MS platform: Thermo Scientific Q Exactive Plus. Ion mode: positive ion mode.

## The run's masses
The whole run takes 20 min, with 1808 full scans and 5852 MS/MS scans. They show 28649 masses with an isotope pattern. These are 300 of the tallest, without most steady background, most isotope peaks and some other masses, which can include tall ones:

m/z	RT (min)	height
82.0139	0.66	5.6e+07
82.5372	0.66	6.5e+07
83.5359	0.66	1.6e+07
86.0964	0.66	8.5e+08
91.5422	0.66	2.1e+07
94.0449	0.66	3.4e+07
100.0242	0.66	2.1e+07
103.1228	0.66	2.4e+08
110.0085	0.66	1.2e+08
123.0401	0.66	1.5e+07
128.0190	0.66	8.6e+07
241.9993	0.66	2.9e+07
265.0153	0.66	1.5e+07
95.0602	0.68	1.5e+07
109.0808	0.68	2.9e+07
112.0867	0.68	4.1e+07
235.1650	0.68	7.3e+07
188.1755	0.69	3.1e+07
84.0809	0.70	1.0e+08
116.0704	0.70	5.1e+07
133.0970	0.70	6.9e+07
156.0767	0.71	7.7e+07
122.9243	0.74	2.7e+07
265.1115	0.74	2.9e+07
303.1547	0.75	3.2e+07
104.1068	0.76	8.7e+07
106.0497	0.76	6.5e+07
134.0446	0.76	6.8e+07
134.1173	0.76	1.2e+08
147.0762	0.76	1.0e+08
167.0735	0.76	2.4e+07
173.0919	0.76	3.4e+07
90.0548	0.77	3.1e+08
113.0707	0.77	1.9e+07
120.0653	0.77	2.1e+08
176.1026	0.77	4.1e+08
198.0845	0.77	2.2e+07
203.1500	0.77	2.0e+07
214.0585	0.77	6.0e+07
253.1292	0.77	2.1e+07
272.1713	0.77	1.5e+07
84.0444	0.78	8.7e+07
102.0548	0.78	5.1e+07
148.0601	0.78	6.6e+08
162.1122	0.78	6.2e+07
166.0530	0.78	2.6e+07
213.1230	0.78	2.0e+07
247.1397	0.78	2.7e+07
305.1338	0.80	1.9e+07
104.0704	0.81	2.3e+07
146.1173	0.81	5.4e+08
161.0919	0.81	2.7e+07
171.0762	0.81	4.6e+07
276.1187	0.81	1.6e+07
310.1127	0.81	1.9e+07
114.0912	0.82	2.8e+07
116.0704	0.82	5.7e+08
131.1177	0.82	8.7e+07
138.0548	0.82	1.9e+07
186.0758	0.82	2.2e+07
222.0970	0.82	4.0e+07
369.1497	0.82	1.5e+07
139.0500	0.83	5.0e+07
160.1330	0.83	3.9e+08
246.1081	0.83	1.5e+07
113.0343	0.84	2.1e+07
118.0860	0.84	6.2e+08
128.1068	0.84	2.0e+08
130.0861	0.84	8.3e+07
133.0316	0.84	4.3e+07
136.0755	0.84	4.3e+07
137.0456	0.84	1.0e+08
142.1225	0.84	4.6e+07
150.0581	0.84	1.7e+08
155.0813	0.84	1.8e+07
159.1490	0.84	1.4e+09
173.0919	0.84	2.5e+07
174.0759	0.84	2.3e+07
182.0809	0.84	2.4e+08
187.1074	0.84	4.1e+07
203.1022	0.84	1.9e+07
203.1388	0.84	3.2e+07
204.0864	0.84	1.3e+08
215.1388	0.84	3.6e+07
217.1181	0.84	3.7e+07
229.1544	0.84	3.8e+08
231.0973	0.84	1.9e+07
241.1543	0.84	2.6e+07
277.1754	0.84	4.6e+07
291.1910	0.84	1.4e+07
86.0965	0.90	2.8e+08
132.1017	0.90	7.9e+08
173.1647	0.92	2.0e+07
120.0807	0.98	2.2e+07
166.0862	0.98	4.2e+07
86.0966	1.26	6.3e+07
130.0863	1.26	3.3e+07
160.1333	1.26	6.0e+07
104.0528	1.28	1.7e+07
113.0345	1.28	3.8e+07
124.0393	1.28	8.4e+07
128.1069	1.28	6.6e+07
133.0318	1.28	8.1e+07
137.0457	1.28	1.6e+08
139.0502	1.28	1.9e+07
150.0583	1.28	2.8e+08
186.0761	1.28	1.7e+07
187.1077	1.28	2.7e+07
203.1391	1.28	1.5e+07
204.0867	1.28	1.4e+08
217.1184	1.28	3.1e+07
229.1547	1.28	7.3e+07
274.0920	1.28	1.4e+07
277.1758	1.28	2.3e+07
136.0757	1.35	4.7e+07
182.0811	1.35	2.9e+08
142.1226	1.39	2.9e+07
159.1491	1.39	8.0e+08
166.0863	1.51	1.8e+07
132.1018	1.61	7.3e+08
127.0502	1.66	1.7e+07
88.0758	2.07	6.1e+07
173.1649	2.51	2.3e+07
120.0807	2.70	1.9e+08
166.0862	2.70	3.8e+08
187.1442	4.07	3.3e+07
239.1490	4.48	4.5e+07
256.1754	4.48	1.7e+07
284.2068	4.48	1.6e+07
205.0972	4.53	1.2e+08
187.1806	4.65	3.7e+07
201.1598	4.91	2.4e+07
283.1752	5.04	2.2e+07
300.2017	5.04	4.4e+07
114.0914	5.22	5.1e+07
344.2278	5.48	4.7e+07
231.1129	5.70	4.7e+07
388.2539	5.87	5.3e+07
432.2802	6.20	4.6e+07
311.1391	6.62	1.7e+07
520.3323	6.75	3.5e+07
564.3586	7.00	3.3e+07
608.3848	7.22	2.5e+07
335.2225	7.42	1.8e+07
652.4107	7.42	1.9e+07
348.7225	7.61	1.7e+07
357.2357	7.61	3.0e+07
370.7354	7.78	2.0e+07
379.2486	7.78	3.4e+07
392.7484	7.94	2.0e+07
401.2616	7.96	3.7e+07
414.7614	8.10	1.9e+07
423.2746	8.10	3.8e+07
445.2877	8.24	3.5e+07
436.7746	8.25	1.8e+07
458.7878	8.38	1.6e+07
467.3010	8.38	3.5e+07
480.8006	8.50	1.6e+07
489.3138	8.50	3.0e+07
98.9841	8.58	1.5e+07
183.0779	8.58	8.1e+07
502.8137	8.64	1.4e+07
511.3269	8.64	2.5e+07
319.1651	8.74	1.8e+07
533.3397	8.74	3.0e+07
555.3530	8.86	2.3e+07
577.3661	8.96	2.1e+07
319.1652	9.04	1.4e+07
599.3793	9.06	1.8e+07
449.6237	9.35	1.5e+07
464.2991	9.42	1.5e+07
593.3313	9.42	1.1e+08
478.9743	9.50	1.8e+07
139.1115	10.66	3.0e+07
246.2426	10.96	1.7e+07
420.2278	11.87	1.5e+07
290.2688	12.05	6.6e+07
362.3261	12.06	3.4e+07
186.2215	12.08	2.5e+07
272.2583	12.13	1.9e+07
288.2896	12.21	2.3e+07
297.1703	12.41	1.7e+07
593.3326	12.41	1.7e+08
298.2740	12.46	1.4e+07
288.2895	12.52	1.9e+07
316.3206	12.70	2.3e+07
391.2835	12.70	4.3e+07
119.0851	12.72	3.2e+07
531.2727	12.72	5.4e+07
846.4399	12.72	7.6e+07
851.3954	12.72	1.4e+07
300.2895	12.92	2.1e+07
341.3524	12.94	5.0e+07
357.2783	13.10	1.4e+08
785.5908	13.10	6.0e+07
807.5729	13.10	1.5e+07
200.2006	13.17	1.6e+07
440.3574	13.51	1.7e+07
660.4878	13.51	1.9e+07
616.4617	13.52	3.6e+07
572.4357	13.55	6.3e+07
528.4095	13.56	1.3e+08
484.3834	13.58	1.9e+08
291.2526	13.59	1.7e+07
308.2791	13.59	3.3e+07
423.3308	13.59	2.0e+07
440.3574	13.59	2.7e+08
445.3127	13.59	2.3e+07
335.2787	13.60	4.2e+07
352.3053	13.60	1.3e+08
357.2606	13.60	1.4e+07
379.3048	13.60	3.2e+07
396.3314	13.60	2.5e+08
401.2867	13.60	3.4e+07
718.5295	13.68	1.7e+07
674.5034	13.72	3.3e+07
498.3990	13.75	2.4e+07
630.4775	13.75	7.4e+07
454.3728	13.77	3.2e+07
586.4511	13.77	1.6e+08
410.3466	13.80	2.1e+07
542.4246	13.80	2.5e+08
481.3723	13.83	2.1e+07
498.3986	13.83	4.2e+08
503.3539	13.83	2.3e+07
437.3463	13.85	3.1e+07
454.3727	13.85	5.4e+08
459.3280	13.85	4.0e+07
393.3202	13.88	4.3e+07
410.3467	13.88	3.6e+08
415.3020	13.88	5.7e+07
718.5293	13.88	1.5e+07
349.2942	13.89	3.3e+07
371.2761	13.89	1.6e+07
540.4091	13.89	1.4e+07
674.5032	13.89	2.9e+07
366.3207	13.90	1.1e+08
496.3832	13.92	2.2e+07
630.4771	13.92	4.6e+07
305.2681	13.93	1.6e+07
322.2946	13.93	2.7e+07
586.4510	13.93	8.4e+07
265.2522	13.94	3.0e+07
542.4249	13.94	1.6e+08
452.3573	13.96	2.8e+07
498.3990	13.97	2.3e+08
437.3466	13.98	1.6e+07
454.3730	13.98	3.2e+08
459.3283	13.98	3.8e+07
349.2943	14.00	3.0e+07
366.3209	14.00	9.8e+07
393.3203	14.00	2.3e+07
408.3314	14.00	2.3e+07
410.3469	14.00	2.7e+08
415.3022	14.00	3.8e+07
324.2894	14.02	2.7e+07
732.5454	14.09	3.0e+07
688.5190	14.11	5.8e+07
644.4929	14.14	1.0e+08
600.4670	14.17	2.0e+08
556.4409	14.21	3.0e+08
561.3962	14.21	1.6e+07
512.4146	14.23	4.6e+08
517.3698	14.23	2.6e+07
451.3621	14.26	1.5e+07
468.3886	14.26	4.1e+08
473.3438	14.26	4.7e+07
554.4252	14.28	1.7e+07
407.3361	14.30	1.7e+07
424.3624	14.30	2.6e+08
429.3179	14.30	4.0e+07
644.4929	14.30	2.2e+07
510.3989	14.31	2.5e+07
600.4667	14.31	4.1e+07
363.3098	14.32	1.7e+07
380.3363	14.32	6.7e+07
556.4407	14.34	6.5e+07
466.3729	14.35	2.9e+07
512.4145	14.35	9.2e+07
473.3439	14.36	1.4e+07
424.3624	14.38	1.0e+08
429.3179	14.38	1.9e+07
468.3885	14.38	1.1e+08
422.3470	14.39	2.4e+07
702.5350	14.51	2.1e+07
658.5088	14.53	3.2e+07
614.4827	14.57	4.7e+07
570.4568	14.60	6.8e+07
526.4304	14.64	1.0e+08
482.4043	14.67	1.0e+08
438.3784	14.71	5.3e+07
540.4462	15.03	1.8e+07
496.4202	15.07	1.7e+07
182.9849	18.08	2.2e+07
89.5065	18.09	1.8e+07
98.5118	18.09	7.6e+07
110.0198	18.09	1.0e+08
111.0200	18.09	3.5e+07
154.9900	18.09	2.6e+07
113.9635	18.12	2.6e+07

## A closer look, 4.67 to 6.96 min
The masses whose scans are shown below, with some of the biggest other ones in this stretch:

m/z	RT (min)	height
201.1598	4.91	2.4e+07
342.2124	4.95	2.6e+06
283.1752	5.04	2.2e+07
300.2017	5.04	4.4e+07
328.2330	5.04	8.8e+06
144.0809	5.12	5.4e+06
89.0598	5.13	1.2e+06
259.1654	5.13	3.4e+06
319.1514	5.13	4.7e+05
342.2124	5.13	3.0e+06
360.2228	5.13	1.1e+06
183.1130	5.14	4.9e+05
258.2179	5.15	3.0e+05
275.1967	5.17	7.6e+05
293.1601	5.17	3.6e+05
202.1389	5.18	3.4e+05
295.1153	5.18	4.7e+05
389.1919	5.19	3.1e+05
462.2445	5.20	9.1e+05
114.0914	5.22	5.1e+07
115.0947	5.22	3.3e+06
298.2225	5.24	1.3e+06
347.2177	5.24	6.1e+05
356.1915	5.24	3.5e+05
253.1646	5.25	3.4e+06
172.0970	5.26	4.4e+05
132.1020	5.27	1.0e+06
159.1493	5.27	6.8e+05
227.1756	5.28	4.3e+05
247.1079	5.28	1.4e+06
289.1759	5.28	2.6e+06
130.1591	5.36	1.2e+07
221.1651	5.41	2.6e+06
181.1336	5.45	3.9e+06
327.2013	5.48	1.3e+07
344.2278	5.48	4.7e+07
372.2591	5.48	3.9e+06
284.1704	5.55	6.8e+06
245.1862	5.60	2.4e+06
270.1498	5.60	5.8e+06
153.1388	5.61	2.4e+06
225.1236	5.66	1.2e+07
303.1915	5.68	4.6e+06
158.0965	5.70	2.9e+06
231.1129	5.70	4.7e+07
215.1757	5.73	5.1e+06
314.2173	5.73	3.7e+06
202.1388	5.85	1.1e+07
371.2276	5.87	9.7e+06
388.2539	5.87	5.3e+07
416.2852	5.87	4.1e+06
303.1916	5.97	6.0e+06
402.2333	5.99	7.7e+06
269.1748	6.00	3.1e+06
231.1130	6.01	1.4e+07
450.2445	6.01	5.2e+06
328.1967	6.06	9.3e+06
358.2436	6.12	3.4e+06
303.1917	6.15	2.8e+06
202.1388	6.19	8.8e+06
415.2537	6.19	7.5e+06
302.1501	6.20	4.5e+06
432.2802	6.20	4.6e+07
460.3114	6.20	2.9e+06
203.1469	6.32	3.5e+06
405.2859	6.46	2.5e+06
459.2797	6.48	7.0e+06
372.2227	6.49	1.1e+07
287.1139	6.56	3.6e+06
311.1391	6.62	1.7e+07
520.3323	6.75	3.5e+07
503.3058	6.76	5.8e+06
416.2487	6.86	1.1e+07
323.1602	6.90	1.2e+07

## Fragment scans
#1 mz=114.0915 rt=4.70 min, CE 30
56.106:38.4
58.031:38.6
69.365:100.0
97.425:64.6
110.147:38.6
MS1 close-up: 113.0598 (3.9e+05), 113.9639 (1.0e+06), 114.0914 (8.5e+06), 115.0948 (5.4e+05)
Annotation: Ion formula probably C6H12NO+. This scan alone may not settle the call. Much of the strong signal is not assigned to this ion.

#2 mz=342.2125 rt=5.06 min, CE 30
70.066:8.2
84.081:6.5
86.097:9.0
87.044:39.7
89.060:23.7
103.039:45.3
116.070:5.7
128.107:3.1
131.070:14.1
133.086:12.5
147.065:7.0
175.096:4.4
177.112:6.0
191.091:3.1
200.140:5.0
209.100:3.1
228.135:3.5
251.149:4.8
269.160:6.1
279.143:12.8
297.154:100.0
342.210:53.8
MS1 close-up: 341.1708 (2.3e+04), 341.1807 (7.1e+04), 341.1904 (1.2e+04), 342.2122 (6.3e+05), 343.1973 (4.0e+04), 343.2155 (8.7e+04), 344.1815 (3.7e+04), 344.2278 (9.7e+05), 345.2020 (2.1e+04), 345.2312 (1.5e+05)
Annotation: Ion formula C14H32NO8+; adduct and structure open.
Peak formulas, by exact mass: 342.210 C14H32NO8+ precursor | 297.154 C12H25O8+ (C2H7N lost) | 279.143 C12H23O7+ | 269.160 C11H25O7+ (C3H7NO lost) | 251.149 C11H23O6+ (C3H9NO2 lost) | 177.112 C8H17O4+ | 175.096 C8H15O4+ | 147.065 C6H11O4+ | 133.086 C6H13O3+ | 131.070 C6H11O3+ | 103.039 C4H7O3+ | 89.060 C4H9O2+ | 87.044 C4H7O2+
Candidates for C14H28O8 [M+NH4]+, with the chance of each: 10% CCOC(=O)COCCOCCOCCOCCOCCO | 90% other

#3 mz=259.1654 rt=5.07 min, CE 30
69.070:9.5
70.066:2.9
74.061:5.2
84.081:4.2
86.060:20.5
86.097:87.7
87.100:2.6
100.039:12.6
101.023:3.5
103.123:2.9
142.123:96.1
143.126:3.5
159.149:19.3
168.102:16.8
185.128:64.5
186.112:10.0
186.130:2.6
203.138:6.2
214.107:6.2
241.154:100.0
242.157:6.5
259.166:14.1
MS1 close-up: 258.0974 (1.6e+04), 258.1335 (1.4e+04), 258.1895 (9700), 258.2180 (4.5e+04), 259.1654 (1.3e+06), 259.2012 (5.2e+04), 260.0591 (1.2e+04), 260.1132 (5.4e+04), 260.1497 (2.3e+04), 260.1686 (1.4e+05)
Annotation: C12H23N2O4+; most likely C12H22N2O4 as [M+H]+. No structure assigned. Likely class: Carboxylic acids and derivatives.
Peak formulas, by exact mass: 259.166 C12H23N2O4+ precursor | 241.154 C12H21N2O3+ (H2O lost) | 214.107 C10H16NO4+ (C2H7N lost) | 203.138 C9H19N2O3+ (C3H4O lost) | 186.112 C9H16NO3+ (C3H7NO lost) | 185.128 C9H17N2O2+ (C3H6O2 lost) | 168.102 C9H14NO2+ (C3H9NO2 lost) | 159.149 C8H19N2O+ | 142.123 C8H16NO+ | 100.039 C4H6NO2+ | 86.097 C5H12N+ | 86.060 C4H8NO+ | 84.081 C5H10N+ | 74.061 C3H8NO+ | 69.070 C5H9+
Candidates for C12H22N2O4 [M+H]+, with the chance of each: 22% CCC(=O)NCCCCCNC(=O)CCC(=O)O (in silico) | 78% other

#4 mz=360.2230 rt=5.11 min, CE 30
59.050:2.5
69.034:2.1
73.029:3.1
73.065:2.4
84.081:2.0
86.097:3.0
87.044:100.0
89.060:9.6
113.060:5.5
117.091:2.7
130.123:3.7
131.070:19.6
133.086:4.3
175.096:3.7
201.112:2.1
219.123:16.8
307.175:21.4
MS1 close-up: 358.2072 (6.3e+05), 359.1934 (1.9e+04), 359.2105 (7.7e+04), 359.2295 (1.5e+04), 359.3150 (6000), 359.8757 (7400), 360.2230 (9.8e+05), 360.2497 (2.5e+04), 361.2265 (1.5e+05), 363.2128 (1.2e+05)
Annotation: Ion formula probably C14H34NO9+. This ion alone may not settle the call.
Peak formulas, by exact mass: 307.175 C14H27O7+ (2 H2O + NH3 lost) | 133.086 C6H13O3+ | 131.070 C6H11O3+ | 113.060 C6H9O2+ | 89.060 C4H9O2+ | 87.044 C4H7O2+

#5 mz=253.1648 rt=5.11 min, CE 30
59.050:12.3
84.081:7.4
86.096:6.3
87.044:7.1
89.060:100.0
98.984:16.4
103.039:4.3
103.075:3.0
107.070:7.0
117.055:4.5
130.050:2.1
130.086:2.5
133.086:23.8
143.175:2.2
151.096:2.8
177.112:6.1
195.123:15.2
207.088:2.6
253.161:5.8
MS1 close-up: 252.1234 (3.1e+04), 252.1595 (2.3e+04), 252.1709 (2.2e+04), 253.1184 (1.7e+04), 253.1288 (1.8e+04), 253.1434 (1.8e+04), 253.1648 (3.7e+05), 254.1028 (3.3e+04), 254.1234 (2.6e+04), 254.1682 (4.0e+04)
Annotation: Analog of Tetraethyleneglycol monobutyl ether (CCCCOCCOCCOCCOCCO); mass difference +1.9793, +O -CH2. So [M+H]+ of C11H24O6. Treat the relationship as a lead only.
Peak formulas, by exact mass: 195.123 C8H19O5+ (C3H6O lost) | 177.112 C8H17O4+ (C3H8O2 lost) | 151.096 C6H15O4+ | 133.086 C6H13O3+ | 107.070 C4H11O3+ | 103.075 C5H11O2+ | 89.060 C4H9O2+ | 87.044 C4H7O2+ | 59.050 C3H7O+

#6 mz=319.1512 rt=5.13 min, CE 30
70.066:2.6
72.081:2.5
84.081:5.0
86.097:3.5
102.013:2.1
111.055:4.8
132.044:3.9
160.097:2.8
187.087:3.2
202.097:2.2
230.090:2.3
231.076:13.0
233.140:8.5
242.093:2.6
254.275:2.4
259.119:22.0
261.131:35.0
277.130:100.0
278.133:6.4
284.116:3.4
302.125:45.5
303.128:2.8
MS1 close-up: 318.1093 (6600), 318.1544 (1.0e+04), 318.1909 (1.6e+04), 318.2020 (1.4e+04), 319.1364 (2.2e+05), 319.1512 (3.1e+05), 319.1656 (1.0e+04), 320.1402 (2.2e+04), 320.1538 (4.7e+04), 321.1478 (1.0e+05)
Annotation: Ion formula probably C14H19N6O3+.
Peak formulas, by exact mass: 302.125 C14H16N5O3+ (NH3 lost) | 277.130 C13H17N4O3+ (CH2N2 lost) | 259.119 C13H15N4O2+ (CH4N2O lost) | 233.140 C12H17N4O+ (C2H2N2O2 lost) | 231.076 C12H11N2O3+ (C2H8N4 lost) | 111.055 C5H7N2O+ | 84.081 C5H10N+

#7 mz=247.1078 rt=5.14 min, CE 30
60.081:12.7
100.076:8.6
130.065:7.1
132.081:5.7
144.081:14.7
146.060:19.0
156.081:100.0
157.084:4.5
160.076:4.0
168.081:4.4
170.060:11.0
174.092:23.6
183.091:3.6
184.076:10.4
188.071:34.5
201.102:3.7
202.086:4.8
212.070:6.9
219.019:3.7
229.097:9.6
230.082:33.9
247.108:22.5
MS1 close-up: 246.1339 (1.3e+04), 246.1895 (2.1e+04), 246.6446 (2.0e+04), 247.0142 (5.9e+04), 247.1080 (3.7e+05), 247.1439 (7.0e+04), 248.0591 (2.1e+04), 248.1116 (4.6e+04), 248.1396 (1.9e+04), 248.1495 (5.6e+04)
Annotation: C13H15N2O3+; most likely C13H14N2O3 as [M+H]+. No structure assigned.
Peak formulas, by exact mass: 247.108 C13H15N2O3+ precursor | 230.082 C13H12NO3+ (NH3 lost) | 229.097 C13H13N2O2+ (H2O lost) | 212.070 C13H10NO2+ (H2O + NH3 lost) | 202.086 C12H12NO2+ (CH3NO lost) | 188.071 C11H10NO2+ (C2H5NO lost) | 184.076 C12H10NO+ (CH5NO2 lost) | 174.092 C11H12NO+ (C2H3NO2 lost) | 170.060 C11H8NO+ (C2H7NO2 lost) | 168.081 C12H10N+ (CH5NO3 lost) | 160.076 C10H10NO+ (C3H5NO2 lost) | 156.081 C11H10N+ (C2H5NO3 lost) | 146.060 C9H8NO+ | 144.081 C10H10N+ | 132.081 C9H10N+ | 130.065 C9H8N+ | 100.076 C5H10NO+ | 60.081 C3H10N+
Candidates for C13H14N2O3 [M+H]+, with the chance of each: 43% O=C(O)C1Cc2c([nH]c3ccccc23)C(CO)N1 | 4% 2-amino-5-(1H-indol-3-yl)-4-oxopentanoic acid, NC(CC(=O)Cc1c[nH]c2ccccc12)C(=O)O | 53% other

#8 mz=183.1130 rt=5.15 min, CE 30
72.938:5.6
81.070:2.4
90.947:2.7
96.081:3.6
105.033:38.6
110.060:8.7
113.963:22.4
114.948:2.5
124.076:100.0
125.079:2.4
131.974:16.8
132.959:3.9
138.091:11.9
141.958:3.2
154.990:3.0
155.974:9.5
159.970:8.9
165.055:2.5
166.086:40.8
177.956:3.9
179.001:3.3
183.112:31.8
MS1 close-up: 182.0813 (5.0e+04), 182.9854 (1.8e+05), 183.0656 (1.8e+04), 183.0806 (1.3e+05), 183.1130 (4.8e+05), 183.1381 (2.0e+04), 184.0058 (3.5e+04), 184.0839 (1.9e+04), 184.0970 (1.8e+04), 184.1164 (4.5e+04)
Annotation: Ion formula probably C9H15N2O2+.
Peak formulas, by exact mass: 183.112 C9H15N2O2+ precursor | 166.086 C9H12NO2+ (NH3 lost) | 138.091 C8H12NO+ (CH3NO lost) | 124.076 C7H10NO+ (C2H5NO lost) | 110.060 C6H8NO+ (C3H7NO lost) | 105.033 C7H5O+

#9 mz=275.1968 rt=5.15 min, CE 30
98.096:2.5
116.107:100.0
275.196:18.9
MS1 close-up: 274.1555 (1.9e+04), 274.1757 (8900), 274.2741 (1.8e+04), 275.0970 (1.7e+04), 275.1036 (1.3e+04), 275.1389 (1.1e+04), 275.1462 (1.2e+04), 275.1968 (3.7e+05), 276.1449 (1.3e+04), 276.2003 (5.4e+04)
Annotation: C13H27N2O4+; most likely C13H26N2O4 as [M+H]+. No structure assigned. Likely class: Carboxylic acids and derivatives.
Peak formulas, by exact mass: 275.196 C13H27N2O4+ precursor | 116.107 C6H14NO+

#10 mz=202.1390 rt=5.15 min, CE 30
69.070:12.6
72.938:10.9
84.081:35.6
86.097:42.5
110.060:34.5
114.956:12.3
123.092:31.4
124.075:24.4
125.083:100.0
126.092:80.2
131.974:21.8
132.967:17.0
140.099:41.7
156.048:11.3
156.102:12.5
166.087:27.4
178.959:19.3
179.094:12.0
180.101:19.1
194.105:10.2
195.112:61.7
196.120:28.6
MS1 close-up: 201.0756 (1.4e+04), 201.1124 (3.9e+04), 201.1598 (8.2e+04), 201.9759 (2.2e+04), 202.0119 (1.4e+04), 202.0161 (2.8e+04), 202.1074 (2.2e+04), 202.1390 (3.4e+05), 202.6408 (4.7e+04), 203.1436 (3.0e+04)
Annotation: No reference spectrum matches. No formula scored well. Low-mass fragments fit 86.097 C5H12N+, 84.081 C5H10N+, 69.070 C5H9+.

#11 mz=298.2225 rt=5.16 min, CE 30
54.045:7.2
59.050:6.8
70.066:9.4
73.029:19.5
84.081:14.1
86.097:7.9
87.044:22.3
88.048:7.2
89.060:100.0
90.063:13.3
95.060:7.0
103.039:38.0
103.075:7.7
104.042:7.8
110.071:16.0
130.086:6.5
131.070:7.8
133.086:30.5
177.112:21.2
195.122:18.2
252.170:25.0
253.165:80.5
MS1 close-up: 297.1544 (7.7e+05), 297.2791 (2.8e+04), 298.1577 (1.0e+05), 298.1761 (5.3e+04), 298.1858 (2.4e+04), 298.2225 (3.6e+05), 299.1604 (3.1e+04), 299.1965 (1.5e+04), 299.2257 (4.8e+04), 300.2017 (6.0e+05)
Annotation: Ion formula probably C13H32NO6+.
Peak formulas, by exact mass: 253.165 C11H25O6+ (C2H7N lost) | 195.122 C8H19O5+ | 133.086 C6H13O3+ | 131.070 C6H11O3+ | 103.075 C5H11O2+ | 103.039 C4H7O3+ | 89.060 C4H9O2+ | 87.044 C4H7O2+ | 73.029 C3H5O2+ | 59.050 C3H7O+
Candidates for C13H28O6 [M+NH4]+, with the chance of each: 12% 1,1-diethoxy-2-[2-[2-(2-methoxyethoxy)ethoxy]ethoxy]ethane, CCOC(COCCOCCOCCOC)OCC | 88% other

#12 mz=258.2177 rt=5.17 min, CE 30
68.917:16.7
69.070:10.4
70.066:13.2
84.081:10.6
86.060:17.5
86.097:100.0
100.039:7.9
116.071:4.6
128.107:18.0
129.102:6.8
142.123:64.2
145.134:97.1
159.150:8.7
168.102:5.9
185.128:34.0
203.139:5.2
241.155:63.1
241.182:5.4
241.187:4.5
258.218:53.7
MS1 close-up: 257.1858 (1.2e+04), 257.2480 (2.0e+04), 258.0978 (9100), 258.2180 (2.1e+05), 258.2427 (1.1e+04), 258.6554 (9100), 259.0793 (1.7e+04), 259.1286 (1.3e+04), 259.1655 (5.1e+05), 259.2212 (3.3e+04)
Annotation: C13H28N3O2+; most likely C13H27N3O2 as [M+H]+. No structure assigned. Likely class: Carboxylic acids and derivatives.
Peak formulas, by exact mass: 258.218 C13H28N3O2+ precursor | 185.128 C9H17N2O2+ (C4H11N lost) | 159.150 C8H19N2O+ (C5H9NO lost) | 145.134 C7H17N2O+ | 142.123 C8H16NO+ | 129.102 C6H13N2O+ | 128.107 C7H14NO+ | 116.071 C5H10NO2+ | 100.039 C4H6NO2+ | 86.097 C5H12N+ | 86.060 C4H8NO+ | 84.081 C5H10N+ | 70.066 C4H8N+ | 69.070 C5H9+
Candidates for C13H27N3O2 [M+H]+, with the chance of each: 14% CCC(C)C(N)C(=O)NCCCCCNC(C)=O (in silico) | 86% other

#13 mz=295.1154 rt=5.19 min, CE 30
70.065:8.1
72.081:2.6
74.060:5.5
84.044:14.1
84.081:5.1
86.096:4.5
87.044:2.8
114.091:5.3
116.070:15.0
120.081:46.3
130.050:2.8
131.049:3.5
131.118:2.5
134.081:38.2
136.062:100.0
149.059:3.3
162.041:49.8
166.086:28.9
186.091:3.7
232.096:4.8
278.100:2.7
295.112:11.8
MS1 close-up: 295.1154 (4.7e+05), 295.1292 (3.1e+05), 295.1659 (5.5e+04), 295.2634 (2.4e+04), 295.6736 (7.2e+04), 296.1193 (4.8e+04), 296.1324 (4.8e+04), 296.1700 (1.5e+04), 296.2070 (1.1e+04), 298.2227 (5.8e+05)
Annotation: Ion formula probably C11H15N6O4+. The spectrum may be mixed.
Peak formulas, by exact mass: 295.112 C11H15N6O4+ precursor | 162.041 C6H4N5O+ | 136.062 C5H6N5+ | 134.081 C5H12NO3+ | 120.081 C8H10N+ | 116.070 C5H10NO2+ | 114.091 C6H12NO+ | 86.096 C5H12N+ | 84.081 C5H10N+ | 84.044 C4H6NO+ | 74.060 C3H8NO+ | 70.065 C4H8N+

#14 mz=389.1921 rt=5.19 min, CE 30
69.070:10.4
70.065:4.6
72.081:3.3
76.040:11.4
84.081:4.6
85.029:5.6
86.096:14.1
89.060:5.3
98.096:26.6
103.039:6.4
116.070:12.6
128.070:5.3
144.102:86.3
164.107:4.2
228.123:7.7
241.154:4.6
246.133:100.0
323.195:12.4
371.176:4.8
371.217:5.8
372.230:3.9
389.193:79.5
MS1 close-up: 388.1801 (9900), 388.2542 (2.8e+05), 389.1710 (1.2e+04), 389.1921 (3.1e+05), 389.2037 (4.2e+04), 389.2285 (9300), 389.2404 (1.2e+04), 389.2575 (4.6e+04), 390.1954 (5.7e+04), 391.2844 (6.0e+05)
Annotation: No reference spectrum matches. Formula candidates: C17H29N2O8+ 0.35. Low-mass fragments fit 144.102 C7H14NO2+, 116.070 C5H10NO2+, 103.039 C4H7O3+, 98.096 C6H12N+, 89.060 C4H9O2+, 86.096 C5H12N+, 85.029 C4H5O2+, 76.040 C2H6NO2+, 69.070 C5H9+.

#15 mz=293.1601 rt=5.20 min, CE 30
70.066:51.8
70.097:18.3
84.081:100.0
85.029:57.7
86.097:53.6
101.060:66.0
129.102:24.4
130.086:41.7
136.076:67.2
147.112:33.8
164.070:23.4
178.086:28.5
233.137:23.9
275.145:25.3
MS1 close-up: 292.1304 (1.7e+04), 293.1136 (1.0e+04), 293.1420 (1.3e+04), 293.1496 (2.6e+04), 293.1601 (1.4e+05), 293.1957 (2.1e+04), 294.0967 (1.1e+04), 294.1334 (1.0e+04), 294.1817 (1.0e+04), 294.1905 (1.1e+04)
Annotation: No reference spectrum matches. Formula candidates: C14H21N4O3+ 0.61. If right, neutral C14H20N4O3, [M+H]+. Under C14H21N4O3+: fragments: 178.086 C10H12NO2+, 164.070 C9H10NO2+, 147.112 C6H15N2O2+, 136.076 C8H10NO+, 130.086 C6H12NO2+, 129.102 C6H13N2O+, 101.060 C5H9O2+, 86.097 C5H12N+, 85.029 C4H5O2+, 84.081 C5H10N+, 70.066 C4H8N+.

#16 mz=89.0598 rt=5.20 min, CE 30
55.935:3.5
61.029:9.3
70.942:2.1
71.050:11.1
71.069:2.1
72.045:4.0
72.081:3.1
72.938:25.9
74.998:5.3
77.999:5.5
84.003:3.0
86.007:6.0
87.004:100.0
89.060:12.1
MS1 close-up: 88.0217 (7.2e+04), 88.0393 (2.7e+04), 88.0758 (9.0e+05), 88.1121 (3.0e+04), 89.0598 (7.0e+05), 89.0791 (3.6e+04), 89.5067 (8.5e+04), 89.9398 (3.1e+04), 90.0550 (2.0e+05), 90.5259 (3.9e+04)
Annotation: Ion formula C4H9O2+; adduct and structure open. This scan alone may not settle the call. Much of the strong signal is not assigned to this ion.

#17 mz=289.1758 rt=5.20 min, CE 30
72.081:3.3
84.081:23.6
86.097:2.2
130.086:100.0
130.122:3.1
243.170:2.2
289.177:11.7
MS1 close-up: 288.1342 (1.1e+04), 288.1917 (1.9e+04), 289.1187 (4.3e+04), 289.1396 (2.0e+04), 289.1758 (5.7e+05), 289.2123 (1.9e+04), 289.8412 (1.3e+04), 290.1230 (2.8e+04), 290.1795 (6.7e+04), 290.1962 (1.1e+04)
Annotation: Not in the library, but it fragments like ValylIsoleucine (CCC(C)C(NC(=O)C(N)C(C)C)C(=O)O) offset by +58.0055 = +C2H2O2. Formula C13H24N2O5, [M+H]+. The scaffold is a hypothesis.
Peak formulas, by exact mass: 289.177 C13H25N2O5+ precursor | 243.170 C12H23N2O3+ (CH2O2 lost) | 130.086 C6H12NO2+ | 86.097 C5H12N+ | 84.081 C5H10N+ | 72.081 C4H10N+

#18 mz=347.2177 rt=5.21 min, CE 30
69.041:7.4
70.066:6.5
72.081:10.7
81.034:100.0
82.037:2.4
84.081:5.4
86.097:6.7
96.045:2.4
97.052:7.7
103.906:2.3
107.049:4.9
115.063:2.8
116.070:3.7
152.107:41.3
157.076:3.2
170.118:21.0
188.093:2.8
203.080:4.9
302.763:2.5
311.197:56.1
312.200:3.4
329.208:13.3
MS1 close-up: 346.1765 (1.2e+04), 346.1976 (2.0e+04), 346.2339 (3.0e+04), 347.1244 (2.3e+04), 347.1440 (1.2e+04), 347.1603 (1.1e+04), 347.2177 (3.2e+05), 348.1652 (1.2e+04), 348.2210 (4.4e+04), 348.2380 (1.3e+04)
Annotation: C16H31N2O6+ fits the precursor's mass; [M+H]+ of C16H30N2O6. Structure not assigned.
Peak formulas, by exact mass: 329.208 C16H29N2O5+ (H2O lost) | 311.197 C16H27N2O4+ (2 H2O lost) | 170.118 C9H16NO2+ | 152.107 C9H14NO+ | 107.049 C7H7O+ | 86.097 C5H12N+ | 84.081 C5H10N+ | 81.034 C5H5O+ | 72.081 C4H10N+ | 70.066 C4H8N+

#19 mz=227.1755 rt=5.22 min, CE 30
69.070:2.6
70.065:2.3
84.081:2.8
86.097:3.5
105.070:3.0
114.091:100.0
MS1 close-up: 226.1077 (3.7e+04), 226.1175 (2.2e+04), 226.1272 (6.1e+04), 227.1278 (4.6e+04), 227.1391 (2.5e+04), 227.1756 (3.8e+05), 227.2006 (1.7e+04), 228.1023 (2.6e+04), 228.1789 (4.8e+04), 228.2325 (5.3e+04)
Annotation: Ion formula C12H23N2O2+; adduct and structure open.
Peak formulas, by exact mass: 114.091 C6H12NO+

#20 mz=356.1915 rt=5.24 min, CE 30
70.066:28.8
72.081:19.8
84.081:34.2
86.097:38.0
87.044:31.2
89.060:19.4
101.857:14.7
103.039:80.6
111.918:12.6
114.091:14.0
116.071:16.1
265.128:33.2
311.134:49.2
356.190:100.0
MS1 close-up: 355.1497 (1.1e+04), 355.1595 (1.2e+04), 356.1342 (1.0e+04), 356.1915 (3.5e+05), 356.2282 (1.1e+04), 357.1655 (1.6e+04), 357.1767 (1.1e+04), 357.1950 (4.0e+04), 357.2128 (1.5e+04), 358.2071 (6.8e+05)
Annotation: Ion formula C14H30NO9+; adduct and structure open. Likely class: Carboxylic acids and derivatives. This scan alone may not settle the call.
Peak formulas, by exact mass: 356.190 C14H30NO9+ precursor | 311.134 C12H23O9+ (C2H7N lost) | 265.128 C11H21O7+ (C3H9NO2 lost) | 103.039 C4H7O3+ | 89.060 C4H9O2+ | 87.044 C4H7O2+

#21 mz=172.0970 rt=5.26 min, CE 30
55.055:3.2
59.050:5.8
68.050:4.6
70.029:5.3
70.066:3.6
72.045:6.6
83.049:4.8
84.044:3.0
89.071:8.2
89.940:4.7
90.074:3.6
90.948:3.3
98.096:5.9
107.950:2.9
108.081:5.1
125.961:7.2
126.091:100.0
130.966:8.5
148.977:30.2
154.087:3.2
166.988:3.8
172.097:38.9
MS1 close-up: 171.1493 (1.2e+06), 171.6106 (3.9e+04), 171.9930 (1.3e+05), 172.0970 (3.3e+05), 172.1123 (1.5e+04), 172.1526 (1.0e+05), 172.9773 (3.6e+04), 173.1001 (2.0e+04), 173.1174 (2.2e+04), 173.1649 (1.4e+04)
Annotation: Ion formula C8H14NO3+; adduct and structure open.
Peak formulas, by exact mass: 172.097 C8H14NO3+ precursor | 126.091 C7H12NO+ (CH2O2 lost) | 108.081 C7H10N+ (CH2O2 + H2O lost) | 98.096 C6H12N+ (C2H2O3 lost) | 83.049 C5H7O+ (C3H7NO2 lost) | 72.045 C3H6NO+ | 70.029 C3H4NO+ | 68.050 C4H6N+ | 59.050 C3H7O+

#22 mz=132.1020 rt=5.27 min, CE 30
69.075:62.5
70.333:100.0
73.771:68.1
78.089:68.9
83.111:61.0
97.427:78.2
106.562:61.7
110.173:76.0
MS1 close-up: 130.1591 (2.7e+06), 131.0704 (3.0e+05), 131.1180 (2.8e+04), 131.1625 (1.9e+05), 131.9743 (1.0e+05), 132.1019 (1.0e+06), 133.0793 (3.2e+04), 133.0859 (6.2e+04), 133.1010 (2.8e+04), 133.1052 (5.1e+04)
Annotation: Ion formula C6H14NO2+; adduct and structure open. Much of the strong signal is not assigned to this ion.

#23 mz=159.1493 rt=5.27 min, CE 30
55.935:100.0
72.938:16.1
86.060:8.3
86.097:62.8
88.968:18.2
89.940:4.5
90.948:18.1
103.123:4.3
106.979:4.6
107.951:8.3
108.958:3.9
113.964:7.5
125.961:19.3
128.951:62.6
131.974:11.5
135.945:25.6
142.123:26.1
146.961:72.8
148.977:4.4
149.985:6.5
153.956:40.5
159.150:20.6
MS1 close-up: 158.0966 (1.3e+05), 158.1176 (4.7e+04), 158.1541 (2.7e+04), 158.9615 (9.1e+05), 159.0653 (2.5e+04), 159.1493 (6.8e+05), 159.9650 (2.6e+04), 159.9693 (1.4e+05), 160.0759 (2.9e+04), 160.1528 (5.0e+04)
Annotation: Likely C3:0 Cadaverine, CCC(=O)NCCCCCN (C8H18N2O, [M+H]+). Much of the strong signal is not assigned to this ion. The spectrum may be mixed.

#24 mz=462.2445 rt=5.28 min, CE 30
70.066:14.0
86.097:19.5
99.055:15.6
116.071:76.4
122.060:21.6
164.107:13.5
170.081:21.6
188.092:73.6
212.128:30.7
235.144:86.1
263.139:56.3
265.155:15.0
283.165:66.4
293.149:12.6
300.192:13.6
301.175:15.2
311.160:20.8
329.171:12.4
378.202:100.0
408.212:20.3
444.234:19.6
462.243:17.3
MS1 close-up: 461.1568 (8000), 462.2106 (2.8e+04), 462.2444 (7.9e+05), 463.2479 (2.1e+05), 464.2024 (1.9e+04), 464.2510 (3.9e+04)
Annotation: C20H36N3O9+; most likely C20H35N3O9 as [M+H]+. No structure assigned.
Peak formulas, by exact mass: 462.243 C20H36N3O9+ precursor | 444.234 C20H34N3O8+ (H2O lost) | 408.212 C20H30N3O6+ (3 H2O lost) | 378.202 C19H28N3O5+ | 329.171 C15H25N2O6+ | 311.160 C15H23N2O5+ | 301.175 C14H25N2O5+ | 300.192 C14H26N3O4+ | 283.165 C14H23N2O4+ | 265.155 C14H21N2O3+ | 235.144 C13H19N2O2+ | 212.128 C11H18NO3+ | 188.092 C8H14NO4+ | 170.081 C8H12NO3+ | 164.107 C10H14NO+ | 122.060 C7H8NO+ | 116.071 C5H10NO2+ | 99.055 C4H7N2O+ | 86.097 C5H12N+ | 70.066 C4H8N+
Candidates for C20H35N3O9 [M+H]+, with the chance of each: 7% CC(C)CC(NC(=O)C(C)NCC(=O)C(O)C(O)C(O)CO)C(=O)N1CCCC1C(=O)O (in silico) | 5% CCC(C)C(NC(=O)C(C)NCC(=O)C(O)C(O)C(O)CO)C(=O)N1CCCC1C(=O)O (in silico) | 88% other

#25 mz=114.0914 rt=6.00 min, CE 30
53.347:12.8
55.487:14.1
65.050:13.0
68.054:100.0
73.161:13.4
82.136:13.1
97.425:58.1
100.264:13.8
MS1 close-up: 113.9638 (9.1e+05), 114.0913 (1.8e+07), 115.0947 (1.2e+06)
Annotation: Ion formula C6H12NO+; adduct and structure open. This ion alone may not settle the call. Much of the strong signal is not assigned to this ion.

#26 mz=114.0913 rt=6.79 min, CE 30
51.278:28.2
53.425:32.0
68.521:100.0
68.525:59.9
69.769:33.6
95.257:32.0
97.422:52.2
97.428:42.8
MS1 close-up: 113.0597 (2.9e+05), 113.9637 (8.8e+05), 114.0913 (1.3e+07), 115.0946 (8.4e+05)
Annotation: Ion formula probably C6H12NO+. This scan alone may not settle the call. Much of the strong signal is not assigned to this ion.

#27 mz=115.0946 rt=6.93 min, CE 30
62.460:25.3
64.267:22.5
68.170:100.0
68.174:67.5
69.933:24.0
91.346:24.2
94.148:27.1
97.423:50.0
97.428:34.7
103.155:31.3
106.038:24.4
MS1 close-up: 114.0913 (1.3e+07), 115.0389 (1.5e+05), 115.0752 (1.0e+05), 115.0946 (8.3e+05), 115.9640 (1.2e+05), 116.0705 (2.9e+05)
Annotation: Ion formula probably C6H12NO+. The selected precursor is its M+1 isotope peak.

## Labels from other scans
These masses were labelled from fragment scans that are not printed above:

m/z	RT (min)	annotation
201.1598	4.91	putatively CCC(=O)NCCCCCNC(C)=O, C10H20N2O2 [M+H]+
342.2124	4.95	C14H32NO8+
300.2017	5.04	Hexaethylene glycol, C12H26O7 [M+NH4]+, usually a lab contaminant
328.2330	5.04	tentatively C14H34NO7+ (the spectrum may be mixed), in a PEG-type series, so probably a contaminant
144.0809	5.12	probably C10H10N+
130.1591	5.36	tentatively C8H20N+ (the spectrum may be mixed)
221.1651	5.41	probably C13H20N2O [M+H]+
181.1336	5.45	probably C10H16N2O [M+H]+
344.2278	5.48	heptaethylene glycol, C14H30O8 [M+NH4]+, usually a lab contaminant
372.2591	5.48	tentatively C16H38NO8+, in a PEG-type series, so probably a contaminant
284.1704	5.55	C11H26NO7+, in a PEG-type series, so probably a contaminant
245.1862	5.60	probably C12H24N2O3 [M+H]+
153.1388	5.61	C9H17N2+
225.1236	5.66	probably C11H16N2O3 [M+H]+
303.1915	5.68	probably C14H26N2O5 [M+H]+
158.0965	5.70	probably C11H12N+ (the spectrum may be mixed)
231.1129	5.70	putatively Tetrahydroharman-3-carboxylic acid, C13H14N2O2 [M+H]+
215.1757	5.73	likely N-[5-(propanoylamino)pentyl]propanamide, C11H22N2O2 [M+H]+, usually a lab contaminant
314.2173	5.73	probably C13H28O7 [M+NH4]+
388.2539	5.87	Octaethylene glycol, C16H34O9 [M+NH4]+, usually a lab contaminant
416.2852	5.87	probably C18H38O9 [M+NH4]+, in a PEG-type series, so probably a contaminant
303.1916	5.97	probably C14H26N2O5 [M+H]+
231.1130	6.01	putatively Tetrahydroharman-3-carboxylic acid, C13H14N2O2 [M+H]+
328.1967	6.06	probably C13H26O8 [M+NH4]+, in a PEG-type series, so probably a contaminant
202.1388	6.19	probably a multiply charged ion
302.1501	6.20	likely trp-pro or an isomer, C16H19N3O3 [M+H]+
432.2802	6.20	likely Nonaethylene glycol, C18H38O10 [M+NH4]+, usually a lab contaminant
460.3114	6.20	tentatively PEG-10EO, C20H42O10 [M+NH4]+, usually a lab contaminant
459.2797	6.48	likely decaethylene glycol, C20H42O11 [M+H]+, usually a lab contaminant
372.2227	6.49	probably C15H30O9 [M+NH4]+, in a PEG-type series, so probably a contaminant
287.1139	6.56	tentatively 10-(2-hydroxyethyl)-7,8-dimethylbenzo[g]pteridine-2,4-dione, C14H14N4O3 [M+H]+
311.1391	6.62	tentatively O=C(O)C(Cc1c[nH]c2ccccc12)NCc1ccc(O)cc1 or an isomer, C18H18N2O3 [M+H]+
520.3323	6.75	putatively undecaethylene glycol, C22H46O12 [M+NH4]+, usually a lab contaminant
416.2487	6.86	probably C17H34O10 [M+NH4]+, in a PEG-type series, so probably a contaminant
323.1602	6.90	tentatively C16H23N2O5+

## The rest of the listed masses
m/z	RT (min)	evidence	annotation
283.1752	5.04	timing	probably [M+H]+ of the molecule that gives 300.2017 (Hexaethylene glycol), usually a lab contaminant
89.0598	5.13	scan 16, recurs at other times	probably C4H9O2+ (the spectrum may be mixed) (perhaps background, or a peak's tail)
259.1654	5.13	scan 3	probably C12H22N2O4 [M+H]+
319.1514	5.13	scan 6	tentatively C14H19N6O3+
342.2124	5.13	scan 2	C14H32NO8+
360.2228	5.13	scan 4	tentatively C14H34NO9+
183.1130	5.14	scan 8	tentatively C9H15N2O2+
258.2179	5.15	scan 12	probably C13H27N3O2 [M+H]+
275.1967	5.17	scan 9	probably C13H26N2O4 [M+H]+
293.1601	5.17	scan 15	unlabelled
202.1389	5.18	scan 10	unlabelled
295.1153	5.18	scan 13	tentatively C11H15N6O4+ (the spectrum may be mixed)
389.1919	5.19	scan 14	unlabelled
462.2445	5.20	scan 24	probably C20H35N3O9 [M+H]+
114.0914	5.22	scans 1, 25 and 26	tentatively C6H12NO+ (the spectrum may be mixed)
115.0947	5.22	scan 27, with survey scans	probably an isotope peak of 114.0914
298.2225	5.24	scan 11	tentatively C13H32NO6+
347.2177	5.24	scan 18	probably C16H30N2O6 [M+H]+
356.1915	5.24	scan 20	probably C14H30NO9+
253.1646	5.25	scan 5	probably C11H24O6 [M+H]+
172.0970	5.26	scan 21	C8H14NO3+
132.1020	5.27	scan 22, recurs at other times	probably C6H14NO2+ (the spectrum may be mixed) (perhaps background, or a peak's tail)
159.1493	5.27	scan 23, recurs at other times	likely C3:0 Cadaverine, C8H18N2O [M+H]+ (the spectrum may be mixed) (perhaps background, or a peak's tail)
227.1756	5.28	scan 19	C12H23N2O2+
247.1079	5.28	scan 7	probably C13H14N2O3 [M+H]+
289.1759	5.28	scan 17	probably C13H24N2O5 [M+H]+
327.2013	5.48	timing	probably [M+H]+ of the molecule that gives 344.2278 (heptaethylene glycol), usually a lab contaminant
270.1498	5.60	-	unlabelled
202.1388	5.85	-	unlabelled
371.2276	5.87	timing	probably [M+H]+ of the molecule that gives 388.2539 (Octaethylene glycol), usually a lab contaminant
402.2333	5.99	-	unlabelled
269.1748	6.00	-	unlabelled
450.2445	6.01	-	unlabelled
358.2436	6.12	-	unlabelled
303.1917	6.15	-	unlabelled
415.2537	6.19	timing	probably [M+H]+ of the molecule that gives 432.2802 (likely Nonaethylene glycol), usually a lab contaminant
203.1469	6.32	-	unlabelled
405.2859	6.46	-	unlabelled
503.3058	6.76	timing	probably [M+H]+ of the molecule that gives 520.3323 (putatively undecaethylene glycol), usually a lab contaminant

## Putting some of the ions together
- At 5.04 min, 2 masses probably come from one molecule, Hexaethylene glycol (C12H26O7), usually a lab contaminant: 300.2017 [M+NH4]+ and 283.1752 [M+H]+.
- At 5.48 min, 2 masses probably come from one molecule, heptaethylene glycol (C14H30O8), usually a lab contaminant: 344.2278 [M+NH4]+ and 327.2013 [M+H]+.
- At 5.87 min, 2 masses probably come from one molecule, Octaethylene glycol (C16H34O9), usually a lab contaminant: 388.2539 [M+NH4]+ and 371.2276 [M+H]+.
- At 6.20 min, 2 masses probably come from one molecule, likely Nonaethylene glycol (C18H38O10), usually a lab contaminant: 432.2802 [M+NH4]+ and 415.2537 [M+H]+.
- At 6.75 min, 2 masses probably come from one molecule, putatively undecaethylene glycol (C22H46O12), usually a lab contaminant: 520.3323 [M+NH4]+ and 503.3058 [M+H]+.